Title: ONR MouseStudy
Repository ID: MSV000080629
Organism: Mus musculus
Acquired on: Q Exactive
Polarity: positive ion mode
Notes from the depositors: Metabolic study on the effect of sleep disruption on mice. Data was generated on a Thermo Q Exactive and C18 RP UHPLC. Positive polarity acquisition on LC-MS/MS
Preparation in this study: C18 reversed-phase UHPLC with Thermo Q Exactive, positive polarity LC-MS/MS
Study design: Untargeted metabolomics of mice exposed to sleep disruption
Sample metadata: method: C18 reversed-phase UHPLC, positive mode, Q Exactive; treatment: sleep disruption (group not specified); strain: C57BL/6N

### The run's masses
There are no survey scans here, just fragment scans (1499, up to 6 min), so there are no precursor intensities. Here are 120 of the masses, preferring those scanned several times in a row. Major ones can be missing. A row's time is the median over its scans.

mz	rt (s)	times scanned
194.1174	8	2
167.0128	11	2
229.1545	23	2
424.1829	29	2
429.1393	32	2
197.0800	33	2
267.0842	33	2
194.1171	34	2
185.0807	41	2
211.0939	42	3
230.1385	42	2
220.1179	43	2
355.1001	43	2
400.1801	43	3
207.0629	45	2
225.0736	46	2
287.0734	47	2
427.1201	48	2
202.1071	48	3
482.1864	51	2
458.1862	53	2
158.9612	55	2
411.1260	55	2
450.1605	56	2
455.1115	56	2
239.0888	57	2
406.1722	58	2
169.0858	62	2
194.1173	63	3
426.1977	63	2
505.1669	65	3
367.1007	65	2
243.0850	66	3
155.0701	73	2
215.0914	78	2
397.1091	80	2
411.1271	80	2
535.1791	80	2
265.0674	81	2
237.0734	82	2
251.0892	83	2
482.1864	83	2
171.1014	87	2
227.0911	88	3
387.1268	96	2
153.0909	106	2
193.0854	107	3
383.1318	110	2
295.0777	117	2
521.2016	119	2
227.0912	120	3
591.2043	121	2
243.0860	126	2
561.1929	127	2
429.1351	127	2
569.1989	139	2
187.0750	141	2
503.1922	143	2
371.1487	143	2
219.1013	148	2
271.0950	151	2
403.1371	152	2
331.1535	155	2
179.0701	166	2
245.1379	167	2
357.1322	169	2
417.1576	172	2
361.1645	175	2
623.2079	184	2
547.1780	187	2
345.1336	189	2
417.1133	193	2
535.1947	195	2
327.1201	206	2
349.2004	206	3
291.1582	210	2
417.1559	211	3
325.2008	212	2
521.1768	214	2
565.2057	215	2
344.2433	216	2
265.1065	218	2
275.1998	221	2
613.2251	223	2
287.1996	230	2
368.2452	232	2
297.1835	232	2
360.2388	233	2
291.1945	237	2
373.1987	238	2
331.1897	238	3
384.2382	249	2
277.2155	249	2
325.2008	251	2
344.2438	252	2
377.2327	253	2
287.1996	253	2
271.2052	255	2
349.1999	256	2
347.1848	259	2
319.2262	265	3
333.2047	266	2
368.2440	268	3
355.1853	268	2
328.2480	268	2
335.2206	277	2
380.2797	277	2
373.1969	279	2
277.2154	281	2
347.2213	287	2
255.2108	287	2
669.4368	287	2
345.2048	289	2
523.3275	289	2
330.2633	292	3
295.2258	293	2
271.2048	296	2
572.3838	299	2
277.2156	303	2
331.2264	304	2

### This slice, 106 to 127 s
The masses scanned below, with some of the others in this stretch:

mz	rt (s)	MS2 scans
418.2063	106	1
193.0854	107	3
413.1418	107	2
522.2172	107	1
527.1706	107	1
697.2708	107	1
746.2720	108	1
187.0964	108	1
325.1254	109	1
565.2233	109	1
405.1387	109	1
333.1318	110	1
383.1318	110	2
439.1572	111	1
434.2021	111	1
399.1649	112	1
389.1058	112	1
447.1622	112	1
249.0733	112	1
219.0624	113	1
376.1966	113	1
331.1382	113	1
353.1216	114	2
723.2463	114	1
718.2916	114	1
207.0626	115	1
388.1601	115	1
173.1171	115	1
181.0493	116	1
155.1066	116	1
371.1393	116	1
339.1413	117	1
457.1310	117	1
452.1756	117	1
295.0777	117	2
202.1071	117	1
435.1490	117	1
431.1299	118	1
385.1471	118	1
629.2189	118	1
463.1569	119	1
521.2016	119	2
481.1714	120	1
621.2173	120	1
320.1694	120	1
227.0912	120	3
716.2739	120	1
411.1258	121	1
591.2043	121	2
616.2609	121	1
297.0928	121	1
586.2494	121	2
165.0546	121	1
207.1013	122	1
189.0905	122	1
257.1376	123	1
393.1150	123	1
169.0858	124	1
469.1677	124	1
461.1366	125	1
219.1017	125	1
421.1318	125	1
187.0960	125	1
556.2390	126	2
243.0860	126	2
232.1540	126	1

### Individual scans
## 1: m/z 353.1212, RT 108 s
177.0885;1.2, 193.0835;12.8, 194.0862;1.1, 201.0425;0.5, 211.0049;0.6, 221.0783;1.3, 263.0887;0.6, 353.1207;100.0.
Ion formula probably C15H22NaO8+. Another ion of the same compound would help confirm this.
Peak assignments: 177.0885 C9H14NaO2+; 193.0835 C9H14NaO3+; 221.0783 C10H14NaO4+; 263.0887 C12H16NaO5+ (C3H6O3 lost); 353.1207 C15H22NaO8+ (precursor)

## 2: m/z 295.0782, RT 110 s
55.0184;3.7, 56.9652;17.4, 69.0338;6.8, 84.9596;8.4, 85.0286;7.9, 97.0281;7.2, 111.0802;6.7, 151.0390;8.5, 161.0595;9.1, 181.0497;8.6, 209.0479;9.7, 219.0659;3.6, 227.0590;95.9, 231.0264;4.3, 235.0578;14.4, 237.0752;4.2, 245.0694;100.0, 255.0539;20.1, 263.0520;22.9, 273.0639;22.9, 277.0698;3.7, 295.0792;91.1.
Ion C12H16NaO7+, likely [M+Na]+ of C12H16O7; structure open. Some main peaks are unassigned, so the spectrum may be mixed.

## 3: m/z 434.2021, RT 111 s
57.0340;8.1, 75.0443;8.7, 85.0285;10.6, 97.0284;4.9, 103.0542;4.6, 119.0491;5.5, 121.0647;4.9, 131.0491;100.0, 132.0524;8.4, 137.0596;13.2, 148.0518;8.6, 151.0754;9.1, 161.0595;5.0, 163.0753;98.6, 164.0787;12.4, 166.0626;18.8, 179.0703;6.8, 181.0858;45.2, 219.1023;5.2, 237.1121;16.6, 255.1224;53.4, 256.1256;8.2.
Tentatively COc1cc(C=CCO)ccc1OC(CO)COC1OC(CO)C(O)C(O)C1O or a related isomer (C19H28O10, [M+NH4]+).
Peak assignments: 57.0340 C3H5O+; 75.0443 C3H7O2+; 85.0285 C4H5O2+; 97.0284 C5H5O2+; 103.0542 C8H7+; 119.0491 C8H7O+; 131.0491 C9H7O+; 151.0754 C9H11O2+; 161.0595 C10H9O2+; 163.0753 C10H11O2+; 166.0626 C9H10O3+•; 179.0703 C10H11O3+; 181.0858 C10H13O3+; 219.1023 C13H15O3+; 237.1121 C13H17O4+; 255.1224 C13H19O5+
Chance of each structure for C19H28O10 [M+NH4]+: COc1cc(C=CCO)ccc1OC(CO)COC1OC(CO)C(O)C(O)C1O: 0.28; COc1cc(C=CCOC(CO)COC2OC(CO)C(O)C(O)C2O)ccc1O: 0.13; other: 0.59

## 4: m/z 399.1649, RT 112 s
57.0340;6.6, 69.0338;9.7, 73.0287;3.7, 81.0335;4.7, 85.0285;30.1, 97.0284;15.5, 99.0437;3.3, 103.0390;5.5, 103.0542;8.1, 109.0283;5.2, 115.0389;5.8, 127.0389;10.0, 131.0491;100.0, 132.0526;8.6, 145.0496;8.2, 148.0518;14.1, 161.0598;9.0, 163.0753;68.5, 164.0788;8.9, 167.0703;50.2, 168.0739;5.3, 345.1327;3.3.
Appears at about the same time as scan 3, and the two masses fit one molecule, C19H28O10, as [M+NH4]+ there and [M+H-H2O]+ here. That would make the ion C19H27O9+.
Peak assignments: 57.0340 C3H5O+; 69.0338 C4H5O+; 81.0335 C5H5O+; 85.0285 C4H5O2+; 97.0284 C5H5O2+; 103.0390 C4H7O3+; 103.0542 C8H7+; 109.0283 C6H5O2+; 115.0389 C5H7O3+; 127.0389 C6H7O3+; 131.0491 C9H7O+; 145.0496 C6H9O4+; 148.0518 C9H8O2+•; 161.0598 C10H9O2+; 163.0753 C10H11O2+; 167.0703 C9H11O3+

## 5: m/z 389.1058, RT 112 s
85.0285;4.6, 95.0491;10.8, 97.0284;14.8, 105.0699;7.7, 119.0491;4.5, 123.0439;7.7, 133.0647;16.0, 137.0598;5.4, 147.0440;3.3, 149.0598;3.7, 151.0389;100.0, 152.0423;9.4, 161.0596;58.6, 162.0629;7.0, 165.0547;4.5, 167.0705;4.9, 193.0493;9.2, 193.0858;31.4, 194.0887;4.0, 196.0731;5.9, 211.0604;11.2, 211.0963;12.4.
Small ions: 123.0439 C7H7O2+, 105.0699 C8H9+, 97.0284 C5H5O2+, 95.0491 C6H7O+. No formula scored well. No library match.

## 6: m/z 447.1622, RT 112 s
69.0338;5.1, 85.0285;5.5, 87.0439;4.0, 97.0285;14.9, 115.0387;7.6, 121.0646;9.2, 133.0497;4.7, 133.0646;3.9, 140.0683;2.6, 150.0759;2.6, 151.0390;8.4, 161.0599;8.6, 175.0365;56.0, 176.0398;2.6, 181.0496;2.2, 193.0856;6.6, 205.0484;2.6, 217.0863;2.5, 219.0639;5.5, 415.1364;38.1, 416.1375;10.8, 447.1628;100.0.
Ion C21H28NaO9+, likely [M+Na]+ of C21H28O9; structure open.
Peak assignments: 69.0338 C4H5O+; 85.0285 C4H5O2+; 87.0439 C4H7O2+; 97.0285 C5H5O2+; 115.0387 C5H7O3+; 133.0497 C5H9O4+; 133.0646 C9H9O+; 151.0390 C8H7O3+; 161.0599 C10H9O2+; 175.0365 C8H8NaO3+; 181.0496 C9H9O4+; 193.0856 C11H13O3+; 205.0484 C11H9O4+; 217.0863 C13H13O3+; 415.1364 C20H24NaO8+ (CH4O lost); 447.1628 C21H28NaO9+ (precursor)
Chance of each structure for C21H28O9 [M+Na]+: COc1cc(C(OC)C(CO)Oc2ccc(C(O)C(O)CO)cc2OC)ccc1O: 0.10; other: 0.90

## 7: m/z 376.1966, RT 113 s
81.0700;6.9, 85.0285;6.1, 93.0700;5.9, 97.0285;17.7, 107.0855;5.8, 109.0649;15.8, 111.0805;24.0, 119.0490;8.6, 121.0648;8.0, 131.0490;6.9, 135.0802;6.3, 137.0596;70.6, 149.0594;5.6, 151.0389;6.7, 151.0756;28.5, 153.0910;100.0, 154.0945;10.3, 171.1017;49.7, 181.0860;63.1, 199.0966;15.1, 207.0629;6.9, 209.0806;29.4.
Candidate ion formulas, none certain: C17H30NO8+, score 0.60. If right, neutral C17H26O8, [M+NH4]+. If C17H30NO8+: peaks explained: 199.0966 C10H15O4+, 181.0860 C10H13O3+, 171.1017 C9H15O3+, 153.0910 C9H13O2+, 151.0756 C9H11O2+, 151.0389 C8H7O3+, 149.0594 C9H9O2+, 135.0802 C9H11O+, 131.0490 C9H7O+, 119.0490 C8H7O+, 111.0805 C7H11O+, 109.0649 C7H9O+, 107.0855 C8H11+, 97.0285 C5H5O2+, 93.0700 C7H9+, 85.0285 C4H5O2+, 81.0700 C6H9+. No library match.

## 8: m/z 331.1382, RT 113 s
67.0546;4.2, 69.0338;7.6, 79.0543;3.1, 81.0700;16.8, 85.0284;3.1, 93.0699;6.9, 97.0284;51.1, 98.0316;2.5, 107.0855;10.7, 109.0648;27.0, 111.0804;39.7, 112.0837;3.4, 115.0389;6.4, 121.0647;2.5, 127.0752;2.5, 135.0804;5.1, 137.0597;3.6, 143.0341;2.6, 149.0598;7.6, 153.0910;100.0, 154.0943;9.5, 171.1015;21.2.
Ion C15H23O8+, likely [M+H]+ of C15H22O8; structure open.
Peak assignments: 67.0546 C5H7+; 69.0338 C4H5O+; 81.0700 C6H9+; 93.0699 C7H9+; 97.0284 C5H5O2+; 107.0855 C8H11+; 109.0648 C7H9O+; 111.0804 C7H11O+; 115.0389 C5H7O3+; 135.0804 C9H11O+; 149.0598 C9H9O2+; 153.0910 C9H13O2+; 171.1015 C9H15O3+

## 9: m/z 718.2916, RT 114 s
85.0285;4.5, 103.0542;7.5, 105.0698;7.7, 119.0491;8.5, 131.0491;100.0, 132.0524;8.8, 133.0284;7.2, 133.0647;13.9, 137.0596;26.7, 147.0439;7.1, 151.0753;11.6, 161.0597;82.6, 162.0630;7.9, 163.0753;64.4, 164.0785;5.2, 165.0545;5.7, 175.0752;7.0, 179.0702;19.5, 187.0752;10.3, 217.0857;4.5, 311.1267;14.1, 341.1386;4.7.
Ion C32H48NO17+, likely [M+NH4]+ of C32H44O17; structure open.
Peak assignments: 85.0285 C4H5O2+; 103.0542 C8H7+; 105.0698 C8H9+; 119.0491 C8H7O+; 131.0491 C9H7O+; 133.0284 C8H5O2+; 133.0647 C9H9O+; 147.0439 C9H7O2+; 151.0753 C9H11O2+; 161.0597 C10H9O2+; 163.0753 C10H11O2+; 165.0545 C9H9O3+; 175.0752 C11H11O2+; 179.0702 C10H11O3+; 187.0752 C12H11O2+; 217.0857 C13H13O3+; 311.1267 C19H19O4+; 341.1386 C20H21O5+
Chance of each structure for C32H44O17 [M+NH4]+: COc1cc(C=CCOC2OC(CO)C(O)C(O)C2O)ccc1OC(CO)C(O)c1ccc(OC2OC(CO)C(O)C(O)C2O)c(OC)c1: 0.14; COc1cc(C=CCO)ccc1OC(CO)C(OC1OC(CO)C(O)C(O)C1O)c1ccc(OC2OC(CO)C(O)C(O)C2O)c(OC)c1 (in silico): 0.03; other: 0.83

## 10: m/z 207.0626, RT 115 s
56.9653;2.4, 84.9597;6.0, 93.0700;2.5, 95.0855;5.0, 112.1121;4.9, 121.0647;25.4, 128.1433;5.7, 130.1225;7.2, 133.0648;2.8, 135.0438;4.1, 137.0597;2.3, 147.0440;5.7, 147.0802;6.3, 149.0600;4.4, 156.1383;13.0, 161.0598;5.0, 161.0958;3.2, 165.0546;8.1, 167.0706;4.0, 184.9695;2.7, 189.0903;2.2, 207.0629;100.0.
Ion C9H12NaO4+, likely [M+Na]+ of C9H12O4; structure open.
Peak assignments: 93.0700 C7H9+; 95.0855 C7H11+; 133.0648 C9H9O+; 135.0438 C8H7O2+; 147.0440 C9H7O2+; 149.0600 C9H9O2+; 165.0546 C9H9O3+; 167.0706 C9H11O3+ (HNaO lost); 207.0629 C9H12NaO4+ (precursor)

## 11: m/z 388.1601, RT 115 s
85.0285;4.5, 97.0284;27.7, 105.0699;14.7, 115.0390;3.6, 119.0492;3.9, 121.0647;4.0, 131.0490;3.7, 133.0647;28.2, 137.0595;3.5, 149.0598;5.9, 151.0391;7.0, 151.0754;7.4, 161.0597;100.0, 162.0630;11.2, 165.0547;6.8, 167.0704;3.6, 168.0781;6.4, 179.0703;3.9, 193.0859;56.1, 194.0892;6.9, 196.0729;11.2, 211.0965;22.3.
Ion C17H26NO9+, likely [M+NH4]+ of C17H22O9; structure open.
Peak assignments: 85.0285 C4H5O2+; 97.0284 C5H5O2+; 105.0699 C8H9+; 133.0647 C9H9O+; 149.0598 C9H9O2+; 151.0391 C8H7O3+; 151.0754 C9H11O2+; 161.0597 C10H9O2+; 165.0547 C9H9O3+; 193.0859 C11H13O3+; 196.0729 C10H12O4+•; 211.0965 C11H15O4+
Chance of each structure for C17H22O9 [M+NH4]+: COc1cc(C=CCO)cc(OC)c1OC1OC(CO)C(=O)C(O)C1O (in silico): 0.05; COc1cc(C=CCO)cc(OC)c1OC1OC(C(=O)O)CC(O)C1O (in silico): 0.05; other: 0.90

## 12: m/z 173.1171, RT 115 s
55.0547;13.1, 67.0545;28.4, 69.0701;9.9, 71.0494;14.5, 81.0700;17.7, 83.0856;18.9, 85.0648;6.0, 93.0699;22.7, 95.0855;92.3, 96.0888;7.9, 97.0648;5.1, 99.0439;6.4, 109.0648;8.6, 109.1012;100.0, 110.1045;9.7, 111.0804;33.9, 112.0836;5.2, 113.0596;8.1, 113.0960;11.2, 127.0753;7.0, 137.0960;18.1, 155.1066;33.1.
Ion C9H17O3+, likely [M+H]+ of C9H16O3; structure open.
Peak assignments: 55.0547 C4H7+; 67.0545 C5H7+; 69.0701 C5H9+; 71.0494 C4H7O+; 81.0700 C6H9+ (C3H8O3 lost); 83.0856 C6H11+ (C3H6O3 lost); 85.0648 C5H9O+ (C4H8O2 lost); 93.0699 C7H9+; 95.0855 C7H11+ (C2H6O3 lost); 97.0648 C6H9O+ (C3H8O2 lost); 99.0439 C5H7O2+ (C4H10O lost); 109.0648 C7H9O+; 109.1012 C8H13+ (CH2O2 + H2O lost); 111.0804 C7H11O+ (C2H6O2 lost); 113.0596 C6H9O2+ (C3H8O lost); 113.0960 C7H13O+ (C2H4O2 lost); 127.0753 C7H11O2+ (C2H6O lost); 137.0960 C9H13O+ (2 H2O lost); 155.1066 C9H15O2+ (H2O lost)

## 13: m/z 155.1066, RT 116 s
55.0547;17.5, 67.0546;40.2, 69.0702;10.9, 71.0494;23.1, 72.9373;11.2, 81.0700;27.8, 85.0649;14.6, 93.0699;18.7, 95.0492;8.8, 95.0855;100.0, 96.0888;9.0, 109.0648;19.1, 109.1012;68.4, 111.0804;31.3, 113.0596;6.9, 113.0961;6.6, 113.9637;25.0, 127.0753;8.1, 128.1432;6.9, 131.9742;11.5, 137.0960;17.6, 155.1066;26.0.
Appears at about the same time as scan 12, and together they fit one molecule, C9H16O3, as [M+H]+ there and [M+H-H2O]+ here. That would make the ion C9H15O2+.
Peak assignments: 55.0547 C4H7+; 67.0546 C5H7+ (C4H8O2 lost); 69.0702 C5H9+ (C4H6O2 lost); 71.0494 C4H7O+ (C5H8O lost); 81.0700 C6H9+ (C3H6O2 lost); 85.0649 C5H9O+ (C4H6O lost); 93.0699 C7H9+ (C2H6O2 lost); 95.0492 C6H7O+ (C3H8O lost); 95.0855 C7H11+ (C2H4O2 lost); 109.0648 C7H9O+ (C2H6O lost); 109.1012 C8H13+ (CH2O2 lost); 111.0804 C7H11O+ (C2H4O lost); 113.0596 C6H9O2+ (C3H6 lost); 113.0961 C7H13O+ (C2H2O lost); 127.0753 C7H11O2+ (C2H4 lost); 137.0960 C9H13O+ (H2O lost); 155.1066 C9H15O2+ (precursor)

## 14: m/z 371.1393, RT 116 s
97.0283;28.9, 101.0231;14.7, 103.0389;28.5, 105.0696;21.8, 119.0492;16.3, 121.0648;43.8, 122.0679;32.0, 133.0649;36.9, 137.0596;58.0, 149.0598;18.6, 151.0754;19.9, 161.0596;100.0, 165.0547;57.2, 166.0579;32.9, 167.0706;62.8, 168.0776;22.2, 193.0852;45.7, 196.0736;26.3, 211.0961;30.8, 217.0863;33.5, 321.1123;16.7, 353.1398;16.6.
Small ions: 105.0696 C8H9+, 103.0389 C4H7O3+, 101.0231 C4H5O3+, 97.0283 C5H5O2+. Candidate ion formulas, none certain: C20H20FN2O4+, score 0.43. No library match.

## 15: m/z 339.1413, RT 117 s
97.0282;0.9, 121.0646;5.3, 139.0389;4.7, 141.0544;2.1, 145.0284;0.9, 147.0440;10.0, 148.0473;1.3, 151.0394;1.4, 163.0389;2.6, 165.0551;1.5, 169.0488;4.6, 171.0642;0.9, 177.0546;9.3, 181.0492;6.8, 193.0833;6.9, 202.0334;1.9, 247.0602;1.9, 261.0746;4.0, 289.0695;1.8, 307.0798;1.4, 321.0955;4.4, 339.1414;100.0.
Neutral losses: C6H10O4 to 193.0833. Small ions: 139.0389 C7H7O3+. Candidate ion formulas, none certain: C15H24NaO7+, score 0.12. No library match.

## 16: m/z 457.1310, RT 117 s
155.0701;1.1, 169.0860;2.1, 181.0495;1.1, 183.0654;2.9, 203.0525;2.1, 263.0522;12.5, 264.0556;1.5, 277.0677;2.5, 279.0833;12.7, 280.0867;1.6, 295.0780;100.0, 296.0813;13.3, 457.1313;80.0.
Ion C18H26NaO12+, likely [M+Na]+ of C18H26O12; structure open. Likely class: Prenol lipids.
Peak assignments: 263.0522 C11H12NaO6+; 279.0833 C12H16NaO6+; 295.0780 C12H16NaO7+; 457.1313 C18H26NaO12+ (precursor)
Chance of each structure for C18H26O12 [M+Na]+: COC(=O)CC1C(C(=O)OC)=COC(OC2OC(CO)C(O)C(O)C2O)C1=CCO: 0.40; other: 0.60

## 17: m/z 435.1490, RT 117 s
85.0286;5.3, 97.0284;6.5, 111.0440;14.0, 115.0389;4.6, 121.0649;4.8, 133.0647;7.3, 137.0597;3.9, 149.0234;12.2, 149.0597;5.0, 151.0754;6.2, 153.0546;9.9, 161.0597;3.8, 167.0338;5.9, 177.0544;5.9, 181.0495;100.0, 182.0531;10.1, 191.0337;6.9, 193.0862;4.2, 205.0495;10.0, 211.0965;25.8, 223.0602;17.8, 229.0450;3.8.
Comes out with scan 16, and together they fit one molecule, C18H26O12, as [M+Na]+ there and [M+H]+ here. That would make the ion C18H27O12+.
Peak assignments: 85.0286 C4H5O2+; 97.0284 C5H5O2+; 111.0440 C6H7O2+; 115.0389 C5H7O3+; 133.0647 C9H9O+; 149.0234 C8H5O3+; 149.0597 C9H9O2+; 151.0754 C9H11O2+; 153.0546 C8H9O3+; 167.0338 C8H7O4+; 177.0544 C10H9O3+; 181.0495 C9H9O4+; 191.0337 C10H7O4+; 193.0862 C11H13O3+; 205.0495 C11H9O4+; 211.0965 C11H15O4+; 223.0602 C11H11O5+
Chance of each structure for C18H26O12 [M+H]+: COC(=O)CC1C(C(=O)OC)=COC(OC2OC(CO)C(O)C(O)C2O)C1=CCO: 0.24; other: 0.76

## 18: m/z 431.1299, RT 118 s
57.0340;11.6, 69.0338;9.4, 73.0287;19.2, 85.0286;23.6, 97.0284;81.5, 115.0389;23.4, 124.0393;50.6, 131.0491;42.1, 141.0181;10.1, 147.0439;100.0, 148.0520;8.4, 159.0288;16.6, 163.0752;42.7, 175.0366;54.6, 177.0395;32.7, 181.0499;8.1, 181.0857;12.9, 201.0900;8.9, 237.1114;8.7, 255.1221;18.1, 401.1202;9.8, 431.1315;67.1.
Ion C20H24NaO9+, likely [M+Na]+ of C20H24O9; structure open. A better scan would help confirm this.
Peak assignments: 57.0340 C3H5O+; 69.0338 C4H5O+; 73.0287 C3H5O2+; 85.0286 C4H5O2+; 97.0284 C5H5O2+; 115.0389 C5H7O3+; 131.0491 C9H7O+; 141.0181 C6H5O4+; 147.0439 C9H7O2+; 159.0288 C6H7O5+; 163.0752 C10H11O2+; 175.0366 C8H8NaO3+; 177.0395 C6H9O6+; 181.0499 C9H9O4+; 181.0857 C10H13O3+; 201.0900 C13H13O2+; 237.1114 C13H17O4+; 255.1221 C13H19O5+; 401.1202 C19H22NaO8+ (CH2O lost); 431.1315 C20H24NaO9+ (precursor)
Chance of each structure for C20H24O9 [M+Na]+: COc1cc(C(=O)C(CO)Oc2ccc(C(O)C(O)CO)cc2OC)ccc1O (in silico): 0.12; other: 0.88

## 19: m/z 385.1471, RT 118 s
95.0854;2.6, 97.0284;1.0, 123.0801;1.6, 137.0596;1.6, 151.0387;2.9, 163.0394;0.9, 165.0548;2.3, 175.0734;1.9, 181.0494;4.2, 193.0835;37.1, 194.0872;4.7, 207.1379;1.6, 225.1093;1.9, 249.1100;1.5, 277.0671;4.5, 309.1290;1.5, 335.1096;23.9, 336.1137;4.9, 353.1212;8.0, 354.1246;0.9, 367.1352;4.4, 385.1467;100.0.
Neutral losses: CH4O to 353.1212. Small ions: 95.0854 C7H11+. No formula scored well. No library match.

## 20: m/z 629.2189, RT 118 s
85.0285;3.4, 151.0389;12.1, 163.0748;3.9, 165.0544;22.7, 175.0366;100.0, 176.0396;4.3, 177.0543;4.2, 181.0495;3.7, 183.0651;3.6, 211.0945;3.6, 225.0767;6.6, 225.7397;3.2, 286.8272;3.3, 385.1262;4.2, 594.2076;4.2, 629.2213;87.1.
Candidate ion formulas, none certain: C30H38NaO13+, score 0.62. If right, neutral C30H38O13, [M+Na]+. If C30H38NaO13+: assigned ions: 225.0767 C11H13O5+, 177.0543 C10H9O3+, 175.0366 C8H8NaO3+, 165.0544 C9H9O3+, 151.0389 C8H7O3+. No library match.

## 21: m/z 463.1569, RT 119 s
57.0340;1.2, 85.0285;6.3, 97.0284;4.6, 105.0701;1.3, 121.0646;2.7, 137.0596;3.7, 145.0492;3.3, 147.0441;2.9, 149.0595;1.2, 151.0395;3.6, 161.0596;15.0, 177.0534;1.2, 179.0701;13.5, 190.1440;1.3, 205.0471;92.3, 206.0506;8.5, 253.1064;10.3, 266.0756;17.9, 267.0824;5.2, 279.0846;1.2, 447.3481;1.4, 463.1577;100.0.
[M+Na]+ of C21H28O10; best candidate, uncertain: COc1cc(C(O)C(CO)Oc2c(OC)cc(C(O)C(O)CO)cc2OC)ccc1O.
Peak assignments: 85.0285 C4H5O2+; 97.0284 C5H5O2+; 161.0596 C10H9O2+; 179.0701 C10H11O3+; 205.0471 C9H10NaO4+; 253.1064 C13H17O5+; 266.0756 C11H15NaO6+•; 267.0824 C11H16NaO6+; 463.1577 C21H28NaO10+ (precursor)
Chance of each structure for C21H28O10 [M+Na]+: COc1cc(C(O)C(CO)Oc2c(OC)cc(C(O)C(O)CO)cc2OC)ccc1O: 0.53; other: 0.47

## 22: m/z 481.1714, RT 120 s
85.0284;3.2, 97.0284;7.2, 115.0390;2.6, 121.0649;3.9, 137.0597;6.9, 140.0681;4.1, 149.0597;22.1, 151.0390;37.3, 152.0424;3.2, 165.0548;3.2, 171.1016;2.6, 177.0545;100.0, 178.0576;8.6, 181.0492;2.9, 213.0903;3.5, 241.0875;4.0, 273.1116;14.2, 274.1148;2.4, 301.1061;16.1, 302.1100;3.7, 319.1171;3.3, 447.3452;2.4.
Ion C23H29O11+, likely [M+H]+ of C23H28O11; structure open.
Peak assignments: 97.0284 C5H5O2+; 149.0597 C9H9O2+; 151.0390 C8H7O3+; 177.0545 C10H9O3+; 273.1116 C16H17O4+; 301.1061 C17H17O5+

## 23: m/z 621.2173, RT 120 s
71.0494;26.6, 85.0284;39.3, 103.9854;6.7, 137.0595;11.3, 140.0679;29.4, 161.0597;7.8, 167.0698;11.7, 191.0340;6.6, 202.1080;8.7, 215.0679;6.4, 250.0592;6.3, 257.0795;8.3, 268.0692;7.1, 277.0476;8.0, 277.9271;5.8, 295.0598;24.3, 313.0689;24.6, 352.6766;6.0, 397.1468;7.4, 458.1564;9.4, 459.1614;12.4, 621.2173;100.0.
Ion C28H38NaO14+, likely [M+Na]+ of C28H38O14; structure open. Likely class: Lignan glycosides. Another ion of the same compound would help confirm this.
Peak assignments: 71.0494 C4H7O+; 85.0284 C4H5O2+; 161.0597 C10H9O2+; 167.0698 C9H11O3+; 191.0340 C10H7O4+; 215.0679 C11H12NaO3+; 250.0592 C14H11NaO3+•; 268.0692 C14H13NaO4+•; 277.0476 C15H10NaO4+; 295.0598 C17H11O5+; 313.0689 C15H14NaO6+; 397.1468 C17H26NaO9+; 458.1564 C22H27NaO9+•; 459.1614 C22H28NaO9+; 621.2173 C28H38NaO14+ (precursor)

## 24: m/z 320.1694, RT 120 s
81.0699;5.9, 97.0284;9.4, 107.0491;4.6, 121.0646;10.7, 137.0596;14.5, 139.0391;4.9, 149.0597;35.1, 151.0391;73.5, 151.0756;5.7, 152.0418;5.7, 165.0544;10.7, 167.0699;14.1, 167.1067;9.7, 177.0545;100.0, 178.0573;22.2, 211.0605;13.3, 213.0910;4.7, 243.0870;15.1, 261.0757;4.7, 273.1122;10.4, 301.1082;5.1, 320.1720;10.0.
The ion is C14H26NO7+.
Peak assignments: 81.0699 C6H9+; 97.0284 C5H5O2+; 107.0491 C7H7O+; 139.0391 C7H7O3+; 149.0597 C9H9O2+; 151.0391 C8H7O3+; 151.0756 C9H11O2+; 165.0544 C9H9O3+; 167.0699 C9H11O3+; 167.1067 C10H15O2+; 243.0870 C11H15O6+; 320.1720 C14H26NO7+ (precursor)

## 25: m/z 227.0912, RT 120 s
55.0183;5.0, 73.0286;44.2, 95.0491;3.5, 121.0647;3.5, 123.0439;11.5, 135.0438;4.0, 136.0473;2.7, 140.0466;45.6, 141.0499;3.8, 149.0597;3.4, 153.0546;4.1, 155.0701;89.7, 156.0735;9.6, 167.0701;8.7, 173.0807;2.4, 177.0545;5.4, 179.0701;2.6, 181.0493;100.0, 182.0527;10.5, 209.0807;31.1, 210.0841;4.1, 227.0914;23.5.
Likely COc1cc(C(=O)CCO)cc(OC)c1O (C11H14O5, [M+H]+). Likely class: Organooxygen compounds.
Peak assignments: 55.0183 C3H3O+; 73.0286 C3H5O2+; 123.0439 C7H7O2+; 140.0466 C7H8O3+•; 153.0546 C8H9O3+ from *c1cc(OC)c(O)c(OC)c1; 155.0701 C8H11O3+ from *c1cc(OC)c(O)c(OC)c1; 167.0701 C9H11O3+ (C2H4O2 lost); 177.0545 C10H9O3+; 181.0493 C9H9O4+ (C2H6O lost); 209.0807 C11H13O4+ (H2O lost); 227.0914 C11H15O5+ (precursor)
Chance of each structure for C11H14O5 [M+H]+: COc1cc(C(=O)CCO)cc(OC)c1O: 0.73; other: 0.27

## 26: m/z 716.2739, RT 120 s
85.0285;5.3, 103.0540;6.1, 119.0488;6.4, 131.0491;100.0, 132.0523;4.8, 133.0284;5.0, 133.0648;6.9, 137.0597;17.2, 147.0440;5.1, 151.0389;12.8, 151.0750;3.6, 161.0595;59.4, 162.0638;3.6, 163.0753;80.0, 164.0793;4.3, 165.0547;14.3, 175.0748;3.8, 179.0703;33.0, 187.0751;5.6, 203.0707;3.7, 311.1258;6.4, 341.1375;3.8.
Ion formula probably C32H46NO17+.
Peak assignments: 85.0285 C4H5O2+; 103.0540 C8H7+; 119.0488 C8H7O+; 131.0491 C9H7O+; 133.0284 C8H5O2+; 133.0648 C9H9O+; 147.0440 C9H7O2+; 151.0389 C8H7O3+; 161.0595 C10H9O2+; 163.0753 C10H11O2+; 165.0547 C9H9O3+; 179.0703 C10H11O3+; 187.0751 C12H11O2+

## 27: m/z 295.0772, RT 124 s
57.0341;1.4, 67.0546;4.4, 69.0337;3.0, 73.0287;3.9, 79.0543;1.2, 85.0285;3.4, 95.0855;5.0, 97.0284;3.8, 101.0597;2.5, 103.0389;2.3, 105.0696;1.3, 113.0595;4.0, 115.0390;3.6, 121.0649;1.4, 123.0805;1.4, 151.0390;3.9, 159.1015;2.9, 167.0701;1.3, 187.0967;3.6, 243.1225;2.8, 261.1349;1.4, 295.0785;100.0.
Ion C12H16NaO7+, likely [M+Na]+ of C12H16O7; structure open. A better scan would help confirm this.
Peak assignments: 57.0341 C3H5O+; 67.0546 C5H7+; 69.0337 C4H5O+; 73.0287 C3H5O2+; 79.0543 C6H7+; 85.0285 C4H5O2+; 95.0855 C7H11+; 97.0284 C5H5O2+; 101.0597 C5H9O2+; 103.0389 C4H7O3+; 105.0696 C8H9+; 113.0595 C6H9O2+; 115.0390 C5H7O3+; 123.0805 C8H11O+; 151.0390 C8H7O3+; 159.1015 C8H15O3+; 167.0701 C9H11O3+; 187.0967 C9H15O4+; 295.0785 C12H16NaO7+ (precursor)

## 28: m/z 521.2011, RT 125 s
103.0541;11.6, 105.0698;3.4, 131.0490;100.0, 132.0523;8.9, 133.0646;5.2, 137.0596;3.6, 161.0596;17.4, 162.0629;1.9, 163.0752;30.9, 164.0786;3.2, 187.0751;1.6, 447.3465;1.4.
The ion is C26H33O11+.
Peak assignments: 103.0541 C8H7+; 131.0490 C9H7O+; 133.0646 C9H9O+; 161.0596 C10H9O2+; 163.0752 C10H11O2+

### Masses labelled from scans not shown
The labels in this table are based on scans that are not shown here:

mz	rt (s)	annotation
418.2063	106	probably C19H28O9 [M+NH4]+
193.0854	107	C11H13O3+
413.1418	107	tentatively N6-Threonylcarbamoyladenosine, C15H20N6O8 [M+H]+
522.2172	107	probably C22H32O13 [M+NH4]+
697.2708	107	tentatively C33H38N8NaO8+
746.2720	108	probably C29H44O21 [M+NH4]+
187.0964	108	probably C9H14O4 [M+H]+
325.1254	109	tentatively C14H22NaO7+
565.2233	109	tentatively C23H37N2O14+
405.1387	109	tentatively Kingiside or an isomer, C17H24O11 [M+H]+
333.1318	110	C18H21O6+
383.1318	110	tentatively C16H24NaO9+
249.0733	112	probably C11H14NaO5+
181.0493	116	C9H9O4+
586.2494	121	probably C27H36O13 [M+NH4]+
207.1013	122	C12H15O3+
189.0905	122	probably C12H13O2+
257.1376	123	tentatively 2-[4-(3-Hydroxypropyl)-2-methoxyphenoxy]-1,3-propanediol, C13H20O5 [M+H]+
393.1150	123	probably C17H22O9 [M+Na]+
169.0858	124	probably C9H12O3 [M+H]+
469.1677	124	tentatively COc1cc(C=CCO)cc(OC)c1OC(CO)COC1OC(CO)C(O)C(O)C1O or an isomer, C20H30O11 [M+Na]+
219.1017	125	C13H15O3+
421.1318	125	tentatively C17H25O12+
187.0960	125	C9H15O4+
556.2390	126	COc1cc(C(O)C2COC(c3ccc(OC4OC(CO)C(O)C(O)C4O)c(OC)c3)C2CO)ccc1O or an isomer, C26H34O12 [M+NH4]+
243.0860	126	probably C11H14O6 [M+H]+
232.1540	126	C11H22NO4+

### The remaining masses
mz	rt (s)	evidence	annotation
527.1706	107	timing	probably [M+Na]+ of the molecule that gives 522.2172 (C22H32O13)
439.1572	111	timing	probably [M+Na]+ of the molecule that gives 434.2021 (tentatively COc1cc(C=CCO)ccc1OC(CO)COC1OC(CO)C(O)C(O)C1O or an isomer)
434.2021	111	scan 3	tentatively COc1cc(C=CCO)ccc1OC(CO)COC1OC(CO)C(O)C(O)C1O or an isomer, C19H28O10 [M+NH4]+
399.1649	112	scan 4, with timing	probably [M+H-H2O]+ of the molecule that gives 434.2021 (tentatively COc1cc(C=CCO)ccc1OC(CO)COC1OC(CO)C(O)C(O)C1O or an isomer)
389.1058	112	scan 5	unassigned
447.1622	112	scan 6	probably C21H28O9 [M+Na]+
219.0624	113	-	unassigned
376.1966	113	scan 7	unassigned
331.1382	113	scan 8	probably C15H22O8 [M+H]+
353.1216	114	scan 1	tentatively C15H22NaO8+
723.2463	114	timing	probably [M+Na]+ of the molecule that gives 718.2916 (C32H44O17)
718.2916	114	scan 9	probably C32H44O17 [M+NH4]+
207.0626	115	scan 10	probably C9H12O4 [M+Na]+
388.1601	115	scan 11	probably C17H22O9 [M+NH4]+
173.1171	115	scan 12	probably C9H16O3 [M+H]+
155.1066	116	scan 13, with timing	probably [M+H-H2O]+ of the molecule that gives 173.1171 (C9H16O3)
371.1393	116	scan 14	unassigned
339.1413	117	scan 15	unassigned
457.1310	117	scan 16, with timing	probably [M+Na]+ of the molecule that gives 435.1490 (C18H26O12)
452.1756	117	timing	probably [M+NH4]+ of the molecule that gives 435.1490 (C18H26O12)
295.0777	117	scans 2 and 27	probably C12H16O7 [M+Na]+ (the spectrum may be mixed)
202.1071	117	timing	probably [M+NH4]+ of the molecule that gives 207.0626 (C9H12O4)
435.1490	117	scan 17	probably C18H26O12 [M+H]+
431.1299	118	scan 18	probably C20H24O9 [M+Na]+
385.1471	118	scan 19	unassigned
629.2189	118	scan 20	unassigned
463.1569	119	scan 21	tentatively COc1cc(C(O)C(CO)Oc2c(OC)cc(C(O)C(O)CO)cc2OC)ccc1O, C21H28O10 [M+Na]+
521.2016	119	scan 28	C26H33O11+
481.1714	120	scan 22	probably C23H28O11 [M+H]+
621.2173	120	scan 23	probably C28H38O14 [M+Na]+
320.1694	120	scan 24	C14H26NO7+
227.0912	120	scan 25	likely COc1cc(C(=O)CCO)cc(OC)c1O, C11H14O5 [M+H]+
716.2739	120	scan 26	tentatively C32H46NO17+
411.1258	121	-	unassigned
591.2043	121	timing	probably [M+Na]+ of the molecule that gives 586.2494 (C27H36O13)
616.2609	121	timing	probably [M+NH4]+ of the molecule that gives 621.2173 (C28H38O14)
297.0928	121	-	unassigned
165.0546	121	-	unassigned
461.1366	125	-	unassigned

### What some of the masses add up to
- At 107 s, 2 masses probably come from one molecule, C22H32O13: 522.2172 [M+NH4]+ and 527.1706 [M+Na]+.
- At 111 s, 3 masses probably come from one molecule, tentatively COc1cc(C=CCO)ccc1OC(CO)COC1OC(CO)C(O)C(O)C1O or an isomer (C19H28O10): 434.2021 [M+NH4]+, 439.1572 [M+Na]+ and 399.1649 [M+H-H2O]+.
- At 114 s, 2 masses probably come from one molecule, C32H44O17: 718.2916 [M+NH4]+ and 723.2463 [M+Na]+.
- At 115 s, 2 masses probably come from one molecule, C9H12O4: 207.0626 [M+Na]+ and 202.1071 [M+NH4]+.
- At 115 s, 2 masses probably come from one molecule, C9H16O3: 173.1171 [M+H]+ and 155.1066 [M+H-H2O]+.
- At 117 s, 3 masses probably come from one molecule, C18H26O12: 435.1490 [M+H]+, 457.1310 [M+Na]+ and 452.1756 [M+NH4]+.
- At 120 s, 2 masses probably come from one molecule, C28H38O14: 621.2173 [M+Na]+ and 616.2609 [M+NH4]+.
- At 121 s, 2 masses probably come from one molecule, C27H36O13: 586.2494 [M+NH4]+ and 591.2043 [M+Na]+.